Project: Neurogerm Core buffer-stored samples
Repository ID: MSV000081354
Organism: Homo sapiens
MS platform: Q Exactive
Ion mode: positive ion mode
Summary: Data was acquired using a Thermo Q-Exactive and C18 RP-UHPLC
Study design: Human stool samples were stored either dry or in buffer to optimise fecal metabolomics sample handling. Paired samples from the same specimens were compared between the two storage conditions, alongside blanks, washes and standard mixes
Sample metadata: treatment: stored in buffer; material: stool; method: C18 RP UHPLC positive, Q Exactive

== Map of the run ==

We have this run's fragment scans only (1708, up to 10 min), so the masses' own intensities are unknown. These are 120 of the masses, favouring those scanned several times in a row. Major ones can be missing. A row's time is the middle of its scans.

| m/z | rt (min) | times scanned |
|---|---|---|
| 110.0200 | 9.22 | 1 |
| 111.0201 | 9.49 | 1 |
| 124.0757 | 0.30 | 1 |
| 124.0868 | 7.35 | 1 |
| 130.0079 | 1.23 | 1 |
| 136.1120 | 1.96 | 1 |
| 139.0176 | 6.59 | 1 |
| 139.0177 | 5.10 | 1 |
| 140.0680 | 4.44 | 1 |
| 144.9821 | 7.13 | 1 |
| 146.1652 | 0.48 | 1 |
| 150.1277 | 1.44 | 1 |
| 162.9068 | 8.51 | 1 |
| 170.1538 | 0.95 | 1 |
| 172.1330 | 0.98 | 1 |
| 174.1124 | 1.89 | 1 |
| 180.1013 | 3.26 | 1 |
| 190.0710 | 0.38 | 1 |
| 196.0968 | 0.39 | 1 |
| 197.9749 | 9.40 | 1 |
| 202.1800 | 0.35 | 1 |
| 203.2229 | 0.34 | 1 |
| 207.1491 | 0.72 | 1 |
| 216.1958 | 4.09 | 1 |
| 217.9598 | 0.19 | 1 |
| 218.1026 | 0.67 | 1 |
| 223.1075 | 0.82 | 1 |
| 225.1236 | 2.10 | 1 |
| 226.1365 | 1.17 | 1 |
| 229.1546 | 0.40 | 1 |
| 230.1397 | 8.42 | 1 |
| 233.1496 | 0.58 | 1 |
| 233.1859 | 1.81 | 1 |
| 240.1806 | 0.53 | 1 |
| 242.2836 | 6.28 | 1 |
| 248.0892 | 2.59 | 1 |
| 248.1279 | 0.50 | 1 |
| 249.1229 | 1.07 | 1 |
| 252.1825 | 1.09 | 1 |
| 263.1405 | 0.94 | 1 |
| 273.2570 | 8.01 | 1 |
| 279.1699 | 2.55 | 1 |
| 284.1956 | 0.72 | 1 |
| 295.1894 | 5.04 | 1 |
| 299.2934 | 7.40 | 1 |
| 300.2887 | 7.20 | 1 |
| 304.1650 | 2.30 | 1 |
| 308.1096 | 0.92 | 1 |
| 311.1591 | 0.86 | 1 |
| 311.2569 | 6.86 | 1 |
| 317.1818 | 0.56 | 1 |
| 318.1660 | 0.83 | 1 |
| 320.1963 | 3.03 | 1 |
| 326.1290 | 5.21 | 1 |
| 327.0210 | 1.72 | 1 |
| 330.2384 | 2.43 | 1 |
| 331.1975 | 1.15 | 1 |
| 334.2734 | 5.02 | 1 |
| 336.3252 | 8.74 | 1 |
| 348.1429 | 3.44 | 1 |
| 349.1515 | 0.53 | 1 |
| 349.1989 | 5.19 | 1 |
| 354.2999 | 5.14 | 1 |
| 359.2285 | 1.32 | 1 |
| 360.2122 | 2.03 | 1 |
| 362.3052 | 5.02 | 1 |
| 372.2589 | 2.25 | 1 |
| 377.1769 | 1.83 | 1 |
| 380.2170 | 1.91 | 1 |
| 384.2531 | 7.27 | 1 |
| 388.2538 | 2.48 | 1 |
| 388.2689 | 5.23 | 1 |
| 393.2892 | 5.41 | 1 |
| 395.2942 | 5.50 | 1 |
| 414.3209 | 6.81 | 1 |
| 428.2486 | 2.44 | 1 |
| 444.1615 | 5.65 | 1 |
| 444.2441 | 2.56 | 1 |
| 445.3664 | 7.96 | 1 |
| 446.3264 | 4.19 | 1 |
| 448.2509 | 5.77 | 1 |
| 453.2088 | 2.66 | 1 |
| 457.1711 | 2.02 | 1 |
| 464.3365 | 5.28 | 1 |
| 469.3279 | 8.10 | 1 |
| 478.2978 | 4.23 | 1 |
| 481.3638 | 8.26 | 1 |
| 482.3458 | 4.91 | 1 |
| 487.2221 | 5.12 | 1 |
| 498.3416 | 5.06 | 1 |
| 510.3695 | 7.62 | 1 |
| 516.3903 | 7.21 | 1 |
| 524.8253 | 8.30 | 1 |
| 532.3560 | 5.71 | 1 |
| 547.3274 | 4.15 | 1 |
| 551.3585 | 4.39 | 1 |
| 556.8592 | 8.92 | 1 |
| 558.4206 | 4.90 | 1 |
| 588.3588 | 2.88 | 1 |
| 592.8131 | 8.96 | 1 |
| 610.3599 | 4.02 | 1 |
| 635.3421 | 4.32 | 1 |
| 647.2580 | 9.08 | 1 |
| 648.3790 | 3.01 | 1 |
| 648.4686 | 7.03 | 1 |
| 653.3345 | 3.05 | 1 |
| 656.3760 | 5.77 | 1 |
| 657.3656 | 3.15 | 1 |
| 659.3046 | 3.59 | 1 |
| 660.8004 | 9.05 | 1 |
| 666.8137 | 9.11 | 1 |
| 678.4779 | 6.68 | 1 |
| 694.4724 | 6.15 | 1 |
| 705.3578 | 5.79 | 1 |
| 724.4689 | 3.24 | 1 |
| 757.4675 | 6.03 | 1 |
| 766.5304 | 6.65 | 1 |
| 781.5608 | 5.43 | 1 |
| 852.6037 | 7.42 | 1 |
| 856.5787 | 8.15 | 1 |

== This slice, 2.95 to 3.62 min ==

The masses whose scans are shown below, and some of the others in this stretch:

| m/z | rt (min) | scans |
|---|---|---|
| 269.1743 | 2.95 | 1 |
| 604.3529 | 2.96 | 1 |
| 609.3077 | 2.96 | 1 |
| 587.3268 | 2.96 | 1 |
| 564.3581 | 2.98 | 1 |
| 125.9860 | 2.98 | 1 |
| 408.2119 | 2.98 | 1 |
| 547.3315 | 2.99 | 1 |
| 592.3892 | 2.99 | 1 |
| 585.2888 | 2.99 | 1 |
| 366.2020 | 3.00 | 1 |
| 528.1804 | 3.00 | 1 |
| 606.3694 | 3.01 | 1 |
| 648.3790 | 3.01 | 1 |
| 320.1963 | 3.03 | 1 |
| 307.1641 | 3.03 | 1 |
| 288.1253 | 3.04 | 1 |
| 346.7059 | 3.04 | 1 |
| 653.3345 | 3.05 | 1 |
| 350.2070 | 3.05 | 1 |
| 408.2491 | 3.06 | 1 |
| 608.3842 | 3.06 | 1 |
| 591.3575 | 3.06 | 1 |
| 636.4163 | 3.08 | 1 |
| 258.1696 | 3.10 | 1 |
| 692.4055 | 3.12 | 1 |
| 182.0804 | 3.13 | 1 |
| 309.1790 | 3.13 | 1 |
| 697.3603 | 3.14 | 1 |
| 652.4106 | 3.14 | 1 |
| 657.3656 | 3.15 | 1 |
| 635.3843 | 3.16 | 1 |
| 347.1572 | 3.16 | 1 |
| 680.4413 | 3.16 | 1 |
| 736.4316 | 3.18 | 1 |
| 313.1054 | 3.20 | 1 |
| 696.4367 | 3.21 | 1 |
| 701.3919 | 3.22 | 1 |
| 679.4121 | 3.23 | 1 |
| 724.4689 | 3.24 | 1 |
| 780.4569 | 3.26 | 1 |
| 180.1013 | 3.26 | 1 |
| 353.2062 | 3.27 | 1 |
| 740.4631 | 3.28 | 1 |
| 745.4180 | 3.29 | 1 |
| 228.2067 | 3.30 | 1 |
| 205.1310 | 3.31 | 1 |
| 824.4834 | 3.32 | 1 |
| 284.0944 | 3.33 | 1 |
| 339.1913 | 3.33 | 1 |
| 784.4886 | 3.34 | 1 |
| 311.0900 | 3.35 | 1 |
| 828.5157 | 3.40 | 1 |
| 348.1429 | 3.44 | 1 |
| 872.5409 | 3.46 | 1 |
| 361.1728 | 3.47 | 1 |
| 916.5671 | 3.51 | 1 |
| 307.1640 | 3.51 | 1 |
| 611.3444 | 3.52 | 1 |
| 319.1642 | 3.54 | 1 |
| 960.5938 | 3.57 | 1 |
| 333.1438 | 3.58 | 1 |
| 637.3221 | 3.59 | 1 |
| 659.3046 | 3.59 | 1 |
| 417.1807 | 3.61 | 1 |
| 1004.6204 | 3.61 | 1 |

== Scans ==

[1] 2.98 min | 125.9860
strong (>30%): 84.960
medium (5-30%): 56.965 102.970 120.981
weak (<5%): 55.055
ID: Reads as calcium adduct ion (CaC3H4NO2+).

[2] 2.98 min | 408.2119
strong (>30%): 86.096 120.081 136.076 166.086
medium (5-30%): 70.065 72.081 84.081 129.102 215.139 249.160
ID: Tentatively Glu-Ile-Phe, CCC(C)C(NC(=O)C(N)CCC(=O)O)C(=O)NC(Cc1ccccc1)C(=O)O or a related isomer (C20H29N3O6, [M+H]+).
Possible structures for C20H29N3O6 [M+H]+ (probability): Glu-Ile-Phe, CCC(C)C(NC(=O)C(N)CCC(=O)O)C(=O)NC(Cc1ccccc1)C(=O)O (14%); Glu-Leu-Phe, CC(C)CC(NC(=O)C(N)CCC(=O)O)C(=O)NC(Cc1ccccc1)C(=O)O (3%); none of these (83%)
Peak formulas, by exact mass: 249.160 C14H21N2O2+; 215.139 C10H19N2O3+; 166.086 C9H12NO2+; 136.076 C8H10NO+; 129.102 C6H13N2O+; 120.081 C8H10N+; 86.096 C5H12N+; 84.081 C5H10N+; 72.081 C4H10N+; 70.065 C4H8N+

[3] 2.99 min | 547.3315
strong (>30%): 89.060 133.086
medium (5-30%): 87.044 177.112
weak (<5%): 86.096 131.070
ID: [M+H]+ of C24H50O13, probably dodecaethylene glycol, OCCOCCOCCOCCOCCOCCOCCOCCOCCOCCOCCOCCO.
Possible structures for C24H50O13 [M+H]+ (probability): dodecaethylene glycol, OCCOCCOCCOCCOCCOCCOCCOCCOCCOCCOCCOCCO (84%); none of these (16%)
Peak formulas, by exact mass: 177.112 C8H17O4+ (piece *CCOCCOCCOCCO); 133.086 C6H13O3+ (piece *CCOCCOCCO); 89.060 C4H9O2+ (piece *CCOCCO); 87.044 C4H7O2+

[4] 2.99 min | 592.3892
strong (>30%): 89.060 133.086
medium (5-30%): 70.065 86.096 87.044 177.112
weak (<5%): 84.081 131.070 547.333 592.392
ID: Likely formula C26H54O13 ([M+NH4]+, ion C26H58NO13+).
Possible structures for C26H54O13 [M+NH4]+ (probability): CCOCCOCCOCCOCCOCCOCCOCCOCCOCCOCCOCCOCCO (43%); OCCOCCOCCOCCOCCOCCCCOCCOCCOCCOCCOCCOCCO (5%); none of these (52%)
Peak formulas, by exact mass: 592.392 C26H58NO13+ precursor; 547.333 C24H51O13+ (loss of C2H7N); 177.112 C8H17O4+; 133.086 C6H13O3+; 89.060 C4H9O2+; 87.044 C4H7O2+

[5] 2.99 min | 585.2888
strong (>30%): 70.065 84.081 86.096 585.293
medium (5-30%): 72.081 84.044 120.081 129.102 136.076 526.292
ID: Elutes with scan 3, and the two masses fit one molecule, C24H50O13, as [M+H]+ there and [M+K]+ here. Going by this scan only: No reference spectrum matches. Formula: undetermined. Fragments with one fitting formula: 129.102 C6H13N2O+, 120.081 C8H10N+, 86.096 C5H12N+, 84.081 C5H10N+, 84.044 C4H6NO+, 72.081 C4H10N+, 70.065 C4H8N+.

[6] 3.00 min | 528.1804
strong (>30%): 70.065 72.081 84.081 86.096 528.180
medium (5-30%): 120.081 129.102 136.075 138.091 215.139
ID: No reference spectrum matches. Ranked ion formulas (unconfirmed): C26H30N3O7S+ 0.10. Fragments with one fitting formula: 138.091 C8H12NO+, 120.081 C8H10N+, 86.096 C5H12N+, 84.081 C5H10N+, 72.081 C4H10N+, 70.065 C4H8N+.

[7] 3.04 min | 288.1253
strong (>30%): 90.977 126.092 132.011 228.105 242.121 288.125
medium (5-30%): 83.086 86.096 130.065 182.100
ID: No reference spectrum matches. Ranked ion formulas (unconfirmed): C13H22NO4S+ 0.87. Top candidate: [M+H]+ of C13H21NO4S. If C13H22NO4S+: fragments: 242.121 C12H20NO2S+, 228.105 C11H18NO2S+, 182.100 C10H16NS+, 132.011 C4H6NO2S+, 130.065 C9H8N+, 126.092 C7H12NO+, 86.096 C5H12N+, 83.086 C6H11+. Precursor loses CH2O2 to 242.121, C2H4O2 to 228.105.

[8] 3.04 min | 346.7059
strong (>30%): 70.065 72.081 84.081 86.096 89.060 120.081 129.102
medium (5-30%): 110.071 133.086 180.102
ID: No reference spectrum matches. Formula: undetermined. Fragments with one fitting formula: 133.086 C6H13O3+, 129.102 C6H13N2O+, 120.081 C8H10N+, 110.071 C5H8N3+, 89.060 C4H9O2+, 86.096 C5H12N+, 84.081 C5H10N+, 72.081 C4H10N+, 70.065 C4H8N+.

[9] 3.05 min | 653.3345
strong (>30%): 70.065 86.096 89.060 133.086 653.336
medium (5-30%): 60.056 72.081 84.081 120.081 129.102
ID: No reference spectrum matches. Formula: undetermined. Fragments with one fitting formula: 133.086 C6H13O3+, 120.081 C8H10N+, 89.060 C4H9O2+, 86.096 C5H12N+, 84.081 C5H10N+, 72.081 C4H10N+, 70.065 C4H8N+.

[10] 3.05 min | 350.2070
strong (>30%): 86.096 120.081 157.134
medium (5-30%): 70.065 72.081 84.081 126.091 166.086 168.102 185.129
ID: Likely formula C18H27N3O4 ([M+H]+, ion C18H28N3O4+).
Possible structures for C18H27N3O4 [M+H]+ (probability): Ala-Ile-Phe, CCC(C)C(NC(=O)C(C)N)C(=O)NC(Cc1ccccc1)C(=O)O (8%); Leu-Ala-Phe, CC(C)CC(N)C(=O)NC(C)C(=O)NC(Cc1ccccc1)C(=O)O (5%); none of these (87%)
Peak formulas, by exact mass: 185.129 C9H17N2O2+; 168.102 C9H14NO2+; 166.086 C9H12NO2+; 157.134 C8H17N2O+; 126.091 C7H12NO+; 120.081 C8H10N+; 86.096 C5H12N+; 84.081 C5H10N+; 72.081 C4H10N+; 70.065 C4H8N+

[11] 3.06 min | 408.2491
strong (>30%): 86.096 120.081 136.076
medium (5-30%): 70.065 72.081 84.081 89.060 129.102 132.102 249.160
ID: Tentatively Tyr-Leu-Ile, CCC(C)C(NC(=O)C(CC(C)C)NC(=O)C(N)Cc1ccc(O)cc1)C(=O)O or a related isomer (C21H33N3O5, [M+H]+).
Peak formulas, by exact mass: 249.160 C14H21N2O2+; 136.076 C8H10NO+; 132.102 C6H14NO2+; 129.102 C6H13N2O+; 120.081 C8H10N+; 86.096 C5H12N+; 84.081 C5H10N+; 72.081 C4H10N+; 70.065 C4H8N+

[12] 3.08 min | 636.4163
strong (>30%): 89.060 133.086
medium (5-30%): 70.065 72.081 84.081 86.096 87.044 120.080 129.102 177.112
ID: Tentative composition C28H62NO14+.
Possible structures for C28H58O14 [M+NH4]+ (probability): OCCOCCOCCOCCOCCOCCOCCCCOCCOCCOCCOCCOCCOCCO (in silico) (10%); CCOCCOCCOCCOCCOCCOCCOCCOCCOCCOCCOCCOCCOCCO (4%); none of these (86%)
Peak formulas, by exact mass: 177.112 C8H17O4+; 133.086 C6H13O3+; 89.060 C4H9O2+; 87.044 C4H7O2+

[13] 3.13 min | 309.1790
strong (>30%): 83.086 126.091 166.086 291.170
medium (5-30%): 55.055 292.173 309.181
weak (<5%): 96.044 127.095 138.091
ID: Tentative composition C16H25N2O4+. A better scan would help confirm this.
Peak formulas, by exact mass: 309.181 C16H25N2O4+ precursor; 291.170 C16H23N2O3+ (loss of H2O); 166.086 C9H12NO2+; 126.091 C7H12NO+; 96.044 C5H6NO+; 83.086 C6H11+; 55.055 C4H7+

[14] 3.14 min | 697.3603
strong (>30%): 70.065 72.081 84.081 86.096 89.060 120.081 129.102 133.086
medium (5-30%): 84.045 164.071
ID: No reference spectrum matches. Formula: undetermined. Fragments with one fitting formula: 133.086 C6H13O3+, 120.081 C8H10N+, 89.060 C4H9O2+, 86.096 C5H12N+, 84.081 C5H10N+, 84.045 C4H6NO+, 72.081 C4H10N+, 70.065 C4H8N+.

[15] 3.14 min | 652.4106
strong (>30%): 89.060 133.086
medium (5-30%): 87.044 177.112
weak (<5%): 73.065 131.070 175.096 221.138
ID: Level 3: C28H58O15 | [M+NH4]+ | HO-PEG14-OH or isomer | C(COCCOCCOCCOCCOCCOCCOCCOCCOCCOCCOCCOCCO)OCCO.
Peak formulas, by exact mass: 221.138 C10H21O5+; 177.112 C8H17O4+; 175.096 C8H15O4+; 133.086 C6H13O3+; 131.070 C6H11O3+; 89.060 C4H9O2+; 87.044 C4H7O2+; 73.065 C4H9O+

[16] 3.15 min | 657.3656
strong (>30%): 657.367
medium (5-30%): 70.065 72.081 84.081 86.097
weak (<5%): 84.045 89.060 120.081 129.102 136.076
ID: Comes out with scan 15, and together they fit one molecule, C28H58O15, as [M+NH4]+ there and [M+Na]+ here. Without that clue: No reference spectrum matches. Formula: undetermined. Fragments with one fitting formula: 136.076 C8H10NO+, 129.102 C6H13N2O+, 120.081 C8H10N+, 89.060 C4H9O2+, 86.097 C5H12N+, 84.081 C5H10N+, 84.045 C4H6NO+, 72.081 C4H10N+, 70.065 C4H8N+.

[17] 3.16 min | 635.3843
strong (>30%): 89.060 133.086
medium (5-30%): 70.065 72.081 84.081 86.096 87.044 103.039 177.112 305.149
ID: Comes out with scan 15, and together they fit one molecule, C28H58O15, as [M+NH4]+ there and [M+H]+ here. Going by this scan only: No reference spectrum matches. Formula: undetermined. Fragments with one fitting formula: 133.086 C6H13O3+, 103.039 C4H7O3+, 89.060 C4H9O2+, 87.044 C4H7O2+, 86.096 C5H12N+, 84.081 C5H10N+, 72.081 C4H10N+, 70.065 C4H8N+.

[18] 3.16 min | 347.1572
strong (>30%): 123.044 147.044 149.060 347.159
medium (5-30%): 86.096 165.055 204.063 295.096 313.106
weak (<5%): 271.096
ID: Tentative composition C16H24N2NaO5+. This ion alone may not settle the call.
Peak formulas, by exact mass: 347.159 C16H24N2NaO5+ precursor; 271.096 C14H16NaO4+ (loss of C2H8N2O); 204.063 C9H11NNaO3+; 165.055 C9H9O3+; 149.060 C9H9O2+; 147.044 C9H7O2+; 123.044 C7H7O2+; 86.096 C5H12N+

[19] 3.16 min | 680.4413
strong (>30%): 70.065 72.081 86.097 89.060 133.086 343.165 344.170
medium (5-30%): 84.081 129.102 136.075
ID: Tentative composition C30H66NO15+. A better scan would help confirm this.
Peak formulas, by exact mass: 344.170 C16H26NO7+; 133.086 C6H13O3+; 89.060 C4H9O2+

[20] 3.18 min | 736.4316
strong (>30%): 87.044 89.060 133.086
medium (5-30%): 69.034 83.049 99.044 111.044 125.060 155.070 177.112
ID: Likely formula C32H62O17 ([M+NH4]+, ion C32H66NO17+).
Possible structures for C32H62O17 [M+NH4]+ (probability): OCCOCCOCCOCCOCCOCCOCCOC1COC2C(OCCOCCOCCOCCOCCOCCO)COC12 (in silico) (12%); none of these (88%)
Peak formulas, by exact mass: 177.112 C8H17O4+; 155.070 C8H11O3+; 133.086 C6H13O3+; 125.060 C7H9O2+; 111.044 C6H7O2+; 99.044 C5H7O2+; 89.060 C4H9O2+; 87.044 C4H7O2+; 83.049 C5H7O+; 69.034 C4H5O+

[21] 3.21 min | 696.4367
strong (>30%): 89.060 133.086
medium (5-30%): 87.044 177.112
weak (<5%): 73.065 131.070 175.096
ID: [M+NH4]+ of C30H62O16, probably HO-PEG15-OH, OCCOCCOCCOCCOCCOCCOCCOCCOCCOCCOCCOCCOCCOCCOCCO.
Possible structures for C30H62O16 [M+NH4]+ (probability): HO-PEG15-OH, OCCOCCOCCOCCOCCOCCOCCOCCOCCOCCOCCOCCOCCOCCOCCO (89%); none of these (11%)
Peak formulas, by exact mass: 177.112 C8H17O4+ (piece *CCOCCOCCOCCO); 133.086 C6H13O3+ (piece *CCOCCOCCO); 131.070 C6H11O3+; 89.060 C4H9O2+ (piece *CCOCCO); 87.044 C4H7O2+

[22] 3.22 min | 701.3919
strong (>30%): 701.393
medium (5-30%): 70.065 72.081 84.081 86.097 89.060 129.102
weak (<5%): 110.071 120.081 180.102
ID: Appears at about the same time as scan 21, and together they fit one molecule, C30H62O16, as [M+NH4]+ there and [M+Na]+ here. Going by this scan only: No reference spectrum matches. Formula: undetermined. Fragments with one fitting formula: 129.102 C6H13N2O+, 120.081 C8H10N+, 89.060 C4H9O2+, 86.097 C5H12N+, 84.081 C5H10N+, 72.081 C4H10N+, 70.065 C4H8N+.

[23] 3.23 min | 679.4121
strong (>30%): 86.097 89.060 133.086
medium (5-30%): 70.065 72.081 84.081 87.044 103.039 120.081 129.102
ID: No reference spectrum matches. Formula: undetermined. Fragments with one fitting formula: 133.086 C6H13O3+, 120.081 C8H10N+, 103.039 C4H7O3+, 89.060 C4H9O2+, 87.044 C4H7O2+, 86.097 C5H12N+, 84.081 C5H10N+, 72.081 C4H10N+, 70.065 C4H8N+.

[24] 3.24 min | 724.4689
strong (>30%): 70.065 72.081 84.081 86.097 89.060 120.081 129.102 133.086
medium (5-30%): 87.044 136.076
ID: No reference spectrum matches. Formula: undetermined. Fragments with one fitting formula: 136.076 C8H10NO+, 120.081 C8H10N+, 89.060 C4H9O2+, 87.044 C4H7O2+, 86.097 C5H12N+, 84.081 C5H10N+, 72.081 C4H10N+, 70.065 C4H8N+.

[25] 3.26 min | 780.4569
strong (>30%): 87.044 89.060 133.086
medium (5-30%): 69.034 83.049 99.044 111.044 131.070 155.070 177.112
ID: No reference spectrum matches. Formula: undetermined. Fragments with one fitting formula: 155.070 C8H11O3+, 133.086 C6H13O3+, 131.070 C6H11O3+, 111.044 C6H7O2+, 89.060 C4H9O2+, 87.044 C4H7O2+, 83.049 C5H7O+, 69.034 C4H5O+.

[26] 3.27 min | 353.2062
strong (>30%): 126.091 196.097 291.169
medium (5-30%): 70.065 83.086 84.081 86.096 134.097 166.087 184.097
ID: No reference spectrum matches. Ranked ion formulas (unconfirmed): C18H29N2O5+ 0.54. If C18H29N2O5+: fragment formulas: 291.169 C16H23N2O3+, 196.097 C10H14NO3+, 184.097 C9H14NO3+, 166.087 C9H12NO2+, 134.097 C9H12N+, 126.091 C7H12NO+, 86.096 C5H12N+, 84.081 C5H10N+, 83.086 C6H11+, 70.065 C4H8N+.

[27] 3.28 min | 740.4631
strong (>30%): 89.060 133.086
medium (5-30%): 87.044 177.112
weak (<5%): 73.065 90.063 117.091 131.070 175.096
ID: [M+NH4]+ of C32H66O17, probably HO-PEG16-OH, OCCOCCOCCOCCOCCOCCOCCOCCOCCOCCOCCOCCOCCOCCOCCOCCO. Class: Organooxygen compounds.
Possible structures for C32H66O17 [M+NH4]+ (probability): HO-PEG16-OH, OCCOCCOCCOCCOCCOCCOCCOCCOCCOCCOCCOCCOCCOCCOCCOCCO (84%); none of these (16%)
Peak formulas, by exact mass: 177.112 C8H17O4+ (piece *CCOCCOCCOCCO); 133.086 C6H13O3+ (piece *CCOCCOCCO); 131.070 C6H11O3+; 89.060 C4H9O2+ (piece *CCOCCO); 87.044 C4H7O2+

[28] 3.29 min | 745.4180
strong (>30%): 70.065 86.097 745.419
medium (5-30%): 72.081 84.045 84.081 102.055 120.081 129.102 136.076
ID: Comes out with scan 27, and together they fit one molecule, C32H66O17, as [M+NH4]+ there and [M+Na]+ here. Without that clue: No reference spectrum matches. Formula: undetermined. Fragments with one fitting formula: 136.076 C8H10NO+, 129.102 C6H13N2O+, 120.081 C8H10N+, 102.055 C4H8NO2+, 86.097 C5H12N+, 84.081 C5H10N+, 84.045 C4H6NO+, 72.081 C4H10N+, 70.065 C4H8N+.

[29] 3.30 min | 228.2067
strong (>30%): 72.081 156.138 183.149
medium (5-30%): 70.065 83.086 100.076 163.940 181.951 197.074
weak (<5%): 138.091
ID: Tentative composition C12H26N3O+.
Peak formulas, by exact mass: 183.149 C10H19N2O+ (loss of C2H7N); 156.138 C9H18NO+ (loss of C3H8N2); 100.076 C5H10NO+; 83.086 C6H11+; 72.081 C4H10N+; 70.065 C4H8N+

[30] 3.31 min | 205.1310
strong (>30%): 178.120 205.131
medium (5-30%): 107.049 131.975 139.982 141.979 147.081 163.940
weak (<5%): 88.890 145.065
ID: Composition C10H18N2NaO+; not identified further. A better scan would help confirm this.
Peak formulas, by exact mass: 205.131 C10H18N2NaO+ precursor; 178.120 C9H17NNaO+ (loss of HCN); 107.049 C7H7O+

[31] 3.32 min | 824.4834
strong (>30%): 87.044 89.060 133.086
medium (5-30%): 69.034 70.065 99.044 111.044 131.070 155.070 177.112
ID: Tentative composition C36H74NO19+.
Possible structures for C36H70O19 [M+NH4]+ (probability): OCCOCCOCCOCCOCCOCCOCCOCCOC1COC2C(OCCOCCOCCOCCOCCOCCOCCO)COC12 (in silico) (9%); OCCOCCOCCOCCOCCOCCOCCOCCOCCOC1COC2C(OCCOCCOCCOCCOCCOCCO)COC12 (in silico) (3%); none of these (88%)
Peak formulas, by exact mass: 177.112 C8H17O4+; 155.070 C8H11O3+; 133.086 C6H13O3+; 131.070 C6H11O3+; 111.044 C6H7O2+; 99.044 C5H7O2+; 89.060 C4H9O2+; 87.044 C4H7O2+; 69.034 C4H5O+

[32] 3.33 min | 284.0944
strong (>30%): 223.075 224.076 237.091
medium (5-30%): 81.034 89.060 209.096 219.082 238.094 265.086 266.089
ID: Reads as calcium adduct ion (CaC15H18NO2+).

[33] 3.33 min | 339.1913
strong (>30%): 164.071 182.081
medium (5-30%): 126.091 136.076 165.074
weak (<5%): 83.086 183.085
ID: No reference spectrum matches. Ranked ion formulas (unconfirmed): C17H27N2O5+ 0.73. Top candidate: [M+H]+ of C17H26N2O5. If C17H27N2O5+: assigned product ions: 182.081 C9H12NO3+, 164.071 C9H10NO2+, 136.076 C8H10NO+, 126.091 C7H12NO+.

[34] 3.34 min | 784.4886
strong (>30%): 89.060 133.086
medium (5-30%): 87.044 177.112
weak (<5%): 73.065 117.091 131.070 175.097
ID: [M+NH4]+ of C34H70O18, probably HO-PEG17-OH, OCCOCCOCCOCCOCCOCCOCCOCCOCCOCCOCCOCCOCCOCCOCCOCCOCCO.
Possible structures for C34H70O18 [M+NH4]+ (probability): HO-PEG17-OH, OCCOCCOCCOCCOCCOCCOCCOCCOCCOCCOCCOCCOCCOCCOCCOCCOCCO (87%); none of these (13%)
Peak formulas, by exact mass: 177.112 C8H17O4+ (piece *CCOCCOCCOCCO); 133.086 C6H13O3+ (piece *CCOCCOCCO); 131.070 C6H11O3+; 89.060 C4H9O2+ (piece *CCOCCO); 87.044 C4H7O2+

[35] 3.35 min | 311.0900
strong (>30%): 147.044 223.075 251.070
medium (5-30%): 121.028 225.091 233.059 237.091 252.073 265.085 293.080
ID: Likely formula C18H14O5 ([M+H]+, ion C18H15O5+).
Peak formulas, by exact mass: 293.080 C18H13O4+ (loss of H2O); 265.085 C17H13O3+ (loss of CH2O2); 251.070 C16H11O3+ (loss of C2H4O2); 237.091 C16H13O2+ (loss of C2H2O3); 233.059 C16H9O2+ (loss of C2H6O3); 225.091 C15H13O2+ (loss of C3H2O3); 223.075 C15H11O2+ (loss of C3H4O3); 147.044 C9H7O2+; 121.028 C7H5O2+

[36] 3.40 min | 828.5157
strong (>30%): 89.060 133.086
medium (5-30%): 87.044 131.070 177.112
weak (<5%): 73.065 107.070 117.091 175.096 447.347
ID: [M+NH4]+ of C36H74O19, probably OCCOCCOCCOCCOCCOCCOCCOCCOCCOCCOCCOCCOCCOCCOCCOCCOCCOCCO. Class: Organooxygen compounds.
Possible structures for C36H74O19 [M+NH4]+ (probability): OCCOCCOCCOCCOCCOCCOCCOCCOCCOCCOCCOCCOCCOCCOCCOCCOCCOCCO (70%); none of these (30%)
Peak formulas, by exact mass: 177.112 C8H17O4+ (piece *CCOCCOCCOCCO); 133.086 C6H13O3+ (piece *CCOCCOCCO); 131.070 C6H11O3+; 89.060 C4H9O2+ (piece *CCOCCO); 87.044 C4H7O2+

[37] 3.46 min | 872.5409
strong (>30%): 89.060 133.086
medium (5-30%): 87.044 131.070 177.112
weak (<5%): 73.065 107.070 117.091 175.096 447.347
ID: [M+NH4]+ of C38H78O20, probably OCCOCCOCCOCCOCCOCCOCCOCCOCCOCCOCCOCCOCCOCCOCCOCCOCCOCCOCCO.
Possible structures for C38H78O20 [M+NH4]+ (probability): OCCOCCOCCOCCOCCOCCOCCOCCOCCOCCOCCOCCOCCOCCOCCOCCOCCOCCOCCO (73%); none of these (27%)
Peak formulas, by exact mass: 177.112 C8H17O4+ (piece *CCOCCOCCOCCO); 133.086 C6H13O3+ (piece *CCOCCOCCO); 131.070 C6H11O3+; 89.060 C4H9O2+ (piece *CCOCCO); 87.044 C4H7O2+

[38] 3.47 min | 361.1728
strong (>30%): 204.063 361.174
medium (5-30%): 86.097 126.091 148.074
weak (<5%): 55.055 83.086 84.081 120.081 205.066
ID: Tentative composition C17H26N2NaO5+. This ion alone may not settle the call.
Peak formulas, by exact mass: 361.174 C17H26N2NaO5+ precursor; 204.063 C9H11NNaO3+; 148.074 C7H11NNaO+; 126.091 C7H12NO+; 120.081 C8H10N+; 86.097 C5H12N+; 84.081 C5H10N+; 83.086 C6H11+

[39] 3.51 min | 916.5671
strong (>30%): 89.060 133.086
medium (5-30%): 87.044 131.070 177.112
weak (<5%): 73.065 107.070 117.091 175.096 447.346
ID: [M+NH4]+ of C40H82O21, probably OCCOCCOCCOCCOCCOCCOCCOCCOCCOCCOCCOCCOCCOCCOCCOCCOCCOCCOCCOCCO.
Possible structures for C40H82O21 [M+NH4]+ (probability): OCCOCCOCCOCCOCCOCCOCCOCCOCCOCCOCCOCCOCCOCCOCCOCCOCCOCCOCCOCCO (77%); none of these (23%)
Peak formulas, by exact mass: 177.112 C8H17O4+ (piece *CCOCCOCCOCCO); 133.086 C6H13O3+ (piece *CCOCCOCCO); 131.070 C6H11O3+; 89.060 C4H9O2+ (piece *CCOCCO); 87.044 C4H7O2+

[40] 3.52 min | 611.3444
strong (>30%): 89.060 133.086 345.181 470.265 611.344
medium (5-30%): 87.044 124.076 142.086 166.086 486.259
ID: Likely formula C33H46N4O7 ([M+H]+, ion C33H47N4O7+).
Possible structures for C33H46N4O7 [M+H]+ (probability): CCC1C(C=C2NC(Cc3[nH]c(CC4NC(=O)C(C(C)O)=C4C)c(C)c3CCC(=O)O)=C(CCC(=O)O)C2C)NC(=O)C1C (9%); CCC1C(CC2=NC(Cc3[nH]c(CC4NC(=O)C(CCO)=C4C)c(C)c3CCC(=O)O)C(CCC(=O)O)=C2C)NC(=O)C1C (in silico) (7%); CCC1=C(C)C(Cc2[nH]c(Cc3[nH]c(CC4NC(=O)C(C)C4CCO)c(C)c3CCC(=O)O)c(CCC(=O)O)c2C)NC1=O (in silico) (4%); none of these (80%)
Peak formulas, by exact mass: 611.344 C33H47N4O7+ precursor; 486.259 C26H36N3O6+; 470.265 C26H36N3O5+; 345.181 C19H25N2O4+; 166.086 C9H12NO2+; 142.086 C7H12NO2+; 124.076 C7H10NO+; 87.044 C4H7O2+

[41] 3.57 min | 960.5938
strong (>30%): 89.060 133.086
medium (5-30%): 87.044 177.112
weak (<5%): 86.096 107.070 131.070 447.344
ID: [M+NH4]+ of C42H86O22, probably OCCOCCOCCOCCOCCOCCOCCOCCOCCOCCOCCOCCOCCOCCOCCOCCOCCOCCOCCOCCOCCO.
Possible structures for C42H86O22 [M+NH4]+ (probability): OCCOCCOCCOCCOCCOCCOCCOCCOCCOCCOCCOCCOCCOCCOCCOCCOCCOCCOCCOCCOCCO (77%); none of these (23%)
Peak formulas, by exact mass: 177.112 C8H17O4+ (piece *CCOCCOCCOCCO); 133.086 C6H13O3+ (piece *CCOCCOCCO); 131.070 C6H11O3+; 107.070 C4H11O3+ (piece *OCCOCCO); 89.060 C4H9O2+ (piece *CCOCCO); 87.044 C4H7O2+

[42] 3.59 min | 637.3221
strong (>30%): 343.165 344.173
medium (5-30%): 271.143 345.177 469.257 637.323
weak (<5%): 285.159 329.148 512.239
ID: Likely formula C17H22N2O4 ([2M+H]+, ion C34H45N4O8+). This ion alone may not settle the call.
Peak formulas, by exact mass: 637.323 C34H45N4O8+ precursor; 469.257 C28H37O6+; 344.173 C19H24N2O4+•; 343.165 C19H23N2O4+; 271.143 C16H19N2O2+

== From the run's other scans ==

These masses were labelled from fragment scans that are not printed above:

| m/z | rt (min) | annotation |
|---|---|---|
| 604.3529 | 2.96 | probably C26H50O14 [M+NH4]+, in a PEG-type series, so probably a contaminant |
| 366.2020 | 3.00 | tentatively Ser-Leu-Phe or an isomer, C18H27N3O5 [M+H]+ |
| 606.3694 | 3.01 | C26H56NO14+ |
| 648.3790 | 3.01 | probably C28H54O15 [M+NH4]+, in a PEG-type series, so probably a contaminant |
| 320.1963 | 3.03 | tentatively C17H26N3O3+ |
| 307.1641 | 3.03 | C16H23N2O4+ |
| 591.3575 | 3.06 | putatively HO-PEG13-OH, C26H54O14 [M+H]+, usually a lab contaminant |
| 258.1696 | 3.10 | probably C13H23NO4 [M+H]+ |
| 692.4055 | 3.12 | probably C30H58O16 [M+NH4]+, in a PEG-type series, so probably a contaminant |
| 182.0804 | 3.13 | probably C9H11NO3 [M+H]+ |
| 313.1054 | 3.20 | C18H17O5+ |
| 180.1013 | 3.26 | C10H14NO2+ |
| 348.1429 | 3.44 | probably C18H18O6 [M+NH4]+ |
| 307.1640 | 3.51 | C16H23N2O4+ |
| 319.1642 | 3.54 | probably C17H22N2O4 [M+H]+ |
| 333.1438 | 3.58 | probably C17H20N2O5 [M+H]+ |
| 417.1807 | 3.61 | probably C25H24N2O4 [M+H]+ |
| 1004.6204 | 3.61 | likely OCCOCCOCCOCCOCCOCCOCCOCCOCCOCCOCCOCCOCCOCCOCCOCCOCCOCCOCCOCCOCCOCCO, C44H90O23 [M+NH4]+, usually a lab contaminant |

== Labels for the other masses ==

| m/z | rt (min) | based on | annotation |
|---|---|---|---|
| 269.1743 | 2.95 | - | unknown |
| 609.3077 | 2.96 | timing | probably [M+Na]+ of the molecule that gives 604.3529 (C26H50O14), in a PEG-type series, so probably a contaminant |
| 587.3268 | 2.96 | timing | probably [M+H]+ of the molecule that gives 604.3529 (C26H50O14), in a PEG-type series, so probably a contaminant |
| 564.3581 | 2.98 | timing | probably [M+NH4]+ of the molecule that gives 547.3315 (likely dodecaethylene glycol), usually a lab contaminant |
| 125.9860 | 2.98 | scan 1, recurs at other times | probably a calcium adduct ion (perhaps background, or a peak's tail) |
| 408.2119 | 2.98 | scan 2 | tentatively Glu-Ile-Phe or an isomer, C20H29N3O6 [M+H]+ |
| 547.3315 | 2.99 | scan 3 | likely dodecaethylene glycol, C24H50O13 [M+H]+, usually a lab contaminant |
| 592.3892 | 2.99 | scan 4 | probably C26H54O13 [M+NH4]+, in a PEG-type series, so probably a contaminant |
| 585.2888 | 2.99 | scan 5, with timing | probably [M+K]+ of the molecule that gives 547.3315 (likely dodecaethylene glycol), usually a lab contaminant |
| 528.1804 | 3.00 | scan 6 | unknown |
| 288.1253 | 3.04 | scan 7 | unknown |
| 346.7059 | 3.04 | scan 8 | unknown |
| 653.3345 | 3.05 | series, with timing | probably [M+Na]+ of the molecule that gives 648.3790 (C28H54O15), in a PEG-type series, so probably a contaminant |
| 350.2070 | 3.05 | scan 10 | probably C18H27N3O4 [M+H]+ |
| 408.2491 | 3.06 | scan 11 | tentatively Tyr-Leu-Ile or an isomer, C21H33N3O5 [M+H]+ |
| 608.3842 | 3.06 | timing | probably [M+NH4]+ of the molecule that gives 591.3575 (putatively HO-PEG13-OH), usually a lab contaminant |
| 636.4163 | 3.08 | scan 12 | tentatively C28H62NO14+, in a PEG-type series, so probably a contaminant |
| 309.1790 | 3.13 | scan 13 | tentatively C16H25N2O4+ |
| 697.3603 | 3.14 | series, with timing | probably [M+Na]+ of the molecule that gives 692.4055 (C30H58O16), in a PEG-type series, so probably a contaminant |
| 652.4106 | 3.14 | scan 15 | tentatively HO-PEG14-OH or an isomer, C28H58O15 [M+NH4]+, usually a lab contaminant |
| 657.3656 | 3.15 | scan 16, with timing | probably [M+Na]+ of the molecule that gives 652.4106 (tentatively HO-PEG14-OH or an isomer), usually a lab contaminant |
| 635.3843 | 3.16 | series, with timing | probably [M+H]+ of the molecule that gives 652.4106 (tentatively HO-PEG14-OH or an isomer), usually a lab contaminant |
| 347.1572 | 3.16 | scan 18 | tentatively C16H24N2NaO5+ |
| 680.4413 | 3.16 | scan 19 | tentatively C30H66NO15+, in a PEG-type series, so probably a contaminant |
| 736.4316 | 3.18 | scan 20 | probably C32H62O17 [M+NH4]+, in a PEG-type series, so probably a contaminant |
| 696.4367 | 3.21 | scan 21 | likely HO-PEG15-OH, C30H62O16 [M+NH4]+, usually a lab contaminant |
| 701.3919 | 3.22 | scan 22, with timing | probably [M+Na]+ of the molecule that gives 696.4367 (likely HO-PEG15-OH), usually a lab contaminant |
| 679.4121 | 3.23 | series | probably a PEG-type polymer or detergent, in a series 44.026 Da apart in neutral mass |
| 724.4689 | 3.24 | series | probably a PEG-type polymer or detergent, in a series 44.026 Da apart in neutral mass |
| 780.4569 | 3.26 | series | probably a PEG-type polymer or detergent, in a series 44.026 Da apart in neutral mass |
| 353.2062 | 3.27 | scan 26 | unknown |
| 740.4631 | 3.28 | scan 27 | likely HO-PEG16-OH, C32H66O17 [M+NH4]+, usually a lab contaminant |
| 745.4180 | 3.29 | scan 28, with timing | probably [M+Na]+ of the molecule that gives 740.4631 (likely HO-PEG16-OH), usually a lab contaminant |
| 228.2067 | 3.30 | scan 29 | tentatively C12H26N3O+ |
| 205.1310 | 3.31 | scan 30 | probably C10H18N2NaO+ |
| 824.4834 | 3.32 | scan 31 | tentatively C36H74NO19+, in a PEG-type series, so probably a contaminant |
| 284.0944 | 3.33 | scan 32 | probably a calcium adduct ion |
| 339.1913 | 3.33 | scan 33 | unknown |
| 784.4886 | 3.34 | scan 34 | likely HO-PEG17-OH, C34H70O18 [M+NH4]+, usually a lab contaminant |
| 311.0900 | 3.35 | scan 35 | probably C18H14O5 [M+H]+ |
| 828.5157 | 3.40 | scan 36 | likely OCCOCCOCCOCCOCCOCCOCCOCCOCCOCCOCCOCCOCCOCCOCCOCCOCCOCCO, C36H74O19 [M+NH4]+, usually a lab contaminant |
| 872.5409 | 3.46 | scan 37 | likely OCCOCCOCCOCCOCCOCCOCCOCCOCCOCCOCCOCCOCCOCCOCCOCCOCCOCCOCCO, C38H78O20 [M+NH4]+, usually a lab contaminant |
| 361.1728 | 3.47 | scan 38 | tentatively C17H26N2NaO5+ |
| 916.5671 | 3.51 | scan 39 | likely OCCOCCOCCOCCOCCOCCOCCOCCOCCOCCOCCOCCOCCOCCOCCOCCOCCOCCOCCOCCO, C40H82O21 [M+NH4]+, usually a lab contaminant |
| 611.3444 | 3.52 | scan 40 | probably C33H46N4O7 [M+H]+ |
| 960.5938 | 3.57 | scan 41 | likely OCCOCCOCCOCCOCCOCCOCCOCCOCCOCCOCCOCCOCCOCCOCCOCCOCCOCCOCCOCCOCCO, C42H86O22 [M+NH4]+, usually a lab contaminant |
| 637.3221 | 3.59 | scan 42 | probably C17H22N2O4 [2M+H]+ |
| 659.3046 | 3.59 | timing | probably [2M+Na]+ of the molecule that gives 637.3221 (C17H22N2O4) |

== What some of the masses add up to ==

- At 2.96 min, 3 masses probably come from one molecule, C26H50O14, in a PEG-type series, so probably a contaminant: 604.3529 [M+NH4]+, 587.3268 [M+H]+ and 609.3077 [M+Na]+.
- At 2.99 min, 3 masses probably come from one molecule, likely dodecaethylene glycol (C24H50O13), usually a lab contaminant: 547.3315 [M+H]+, 564.3581 [M+NH4]+ and 585.2888 [M+K]+.
- At 3.01 min, 2 masses probably come from one molecule, C28H54O15, in a PEG-type series, so probably a contaminant: 648.3790 [M+NH4]+ and 653.3345 [M+Na]+.
- At 3.06 min, 2 masses probably come from one molecule, putatively HO-PEG13-OH (C26H54O14), usually a lab contaminant: 591.3575 [M+H]+ and 608.3842 [M+NH4]+.
- At 3.12 min, 2 masses probably come from one molecule, C30H58O16, in a PEG-type series, so probably a contaminant: 692.4055 [M+NH4]+ and 697.3603 [M+Na]+.
- At 3.14 min, 3 masses probably come from one molecule, tentatively HO-PEG14-OH or an isomer (C28H58O15), usually a lab contaminant: 652.4106 [M+NH4]+, 635.3843 [M+H]+ and 657.3656 [M+Na]+.
- At 3.21 min, 2 masses probably come from one molecule, likely HO-PEG15-OH (C30H62O16), usually a lab contaminant: 696.4367 [M+NH4]+ and 701.3919 [M+Na]+.
- At 3.28 min, 2 masses probably come from one molecule, likely HO-PEG16-OH (C32H66O17), usually a lab contaminant: 740.4631 [M+NH4]+ and 745.4180 [M+Na]+.
- At 3.59 min, 2 masses probably come from one molecule, C17H22N2O4: 637.3221 [2M+H]+ and 659.3046 [2M+Na]+.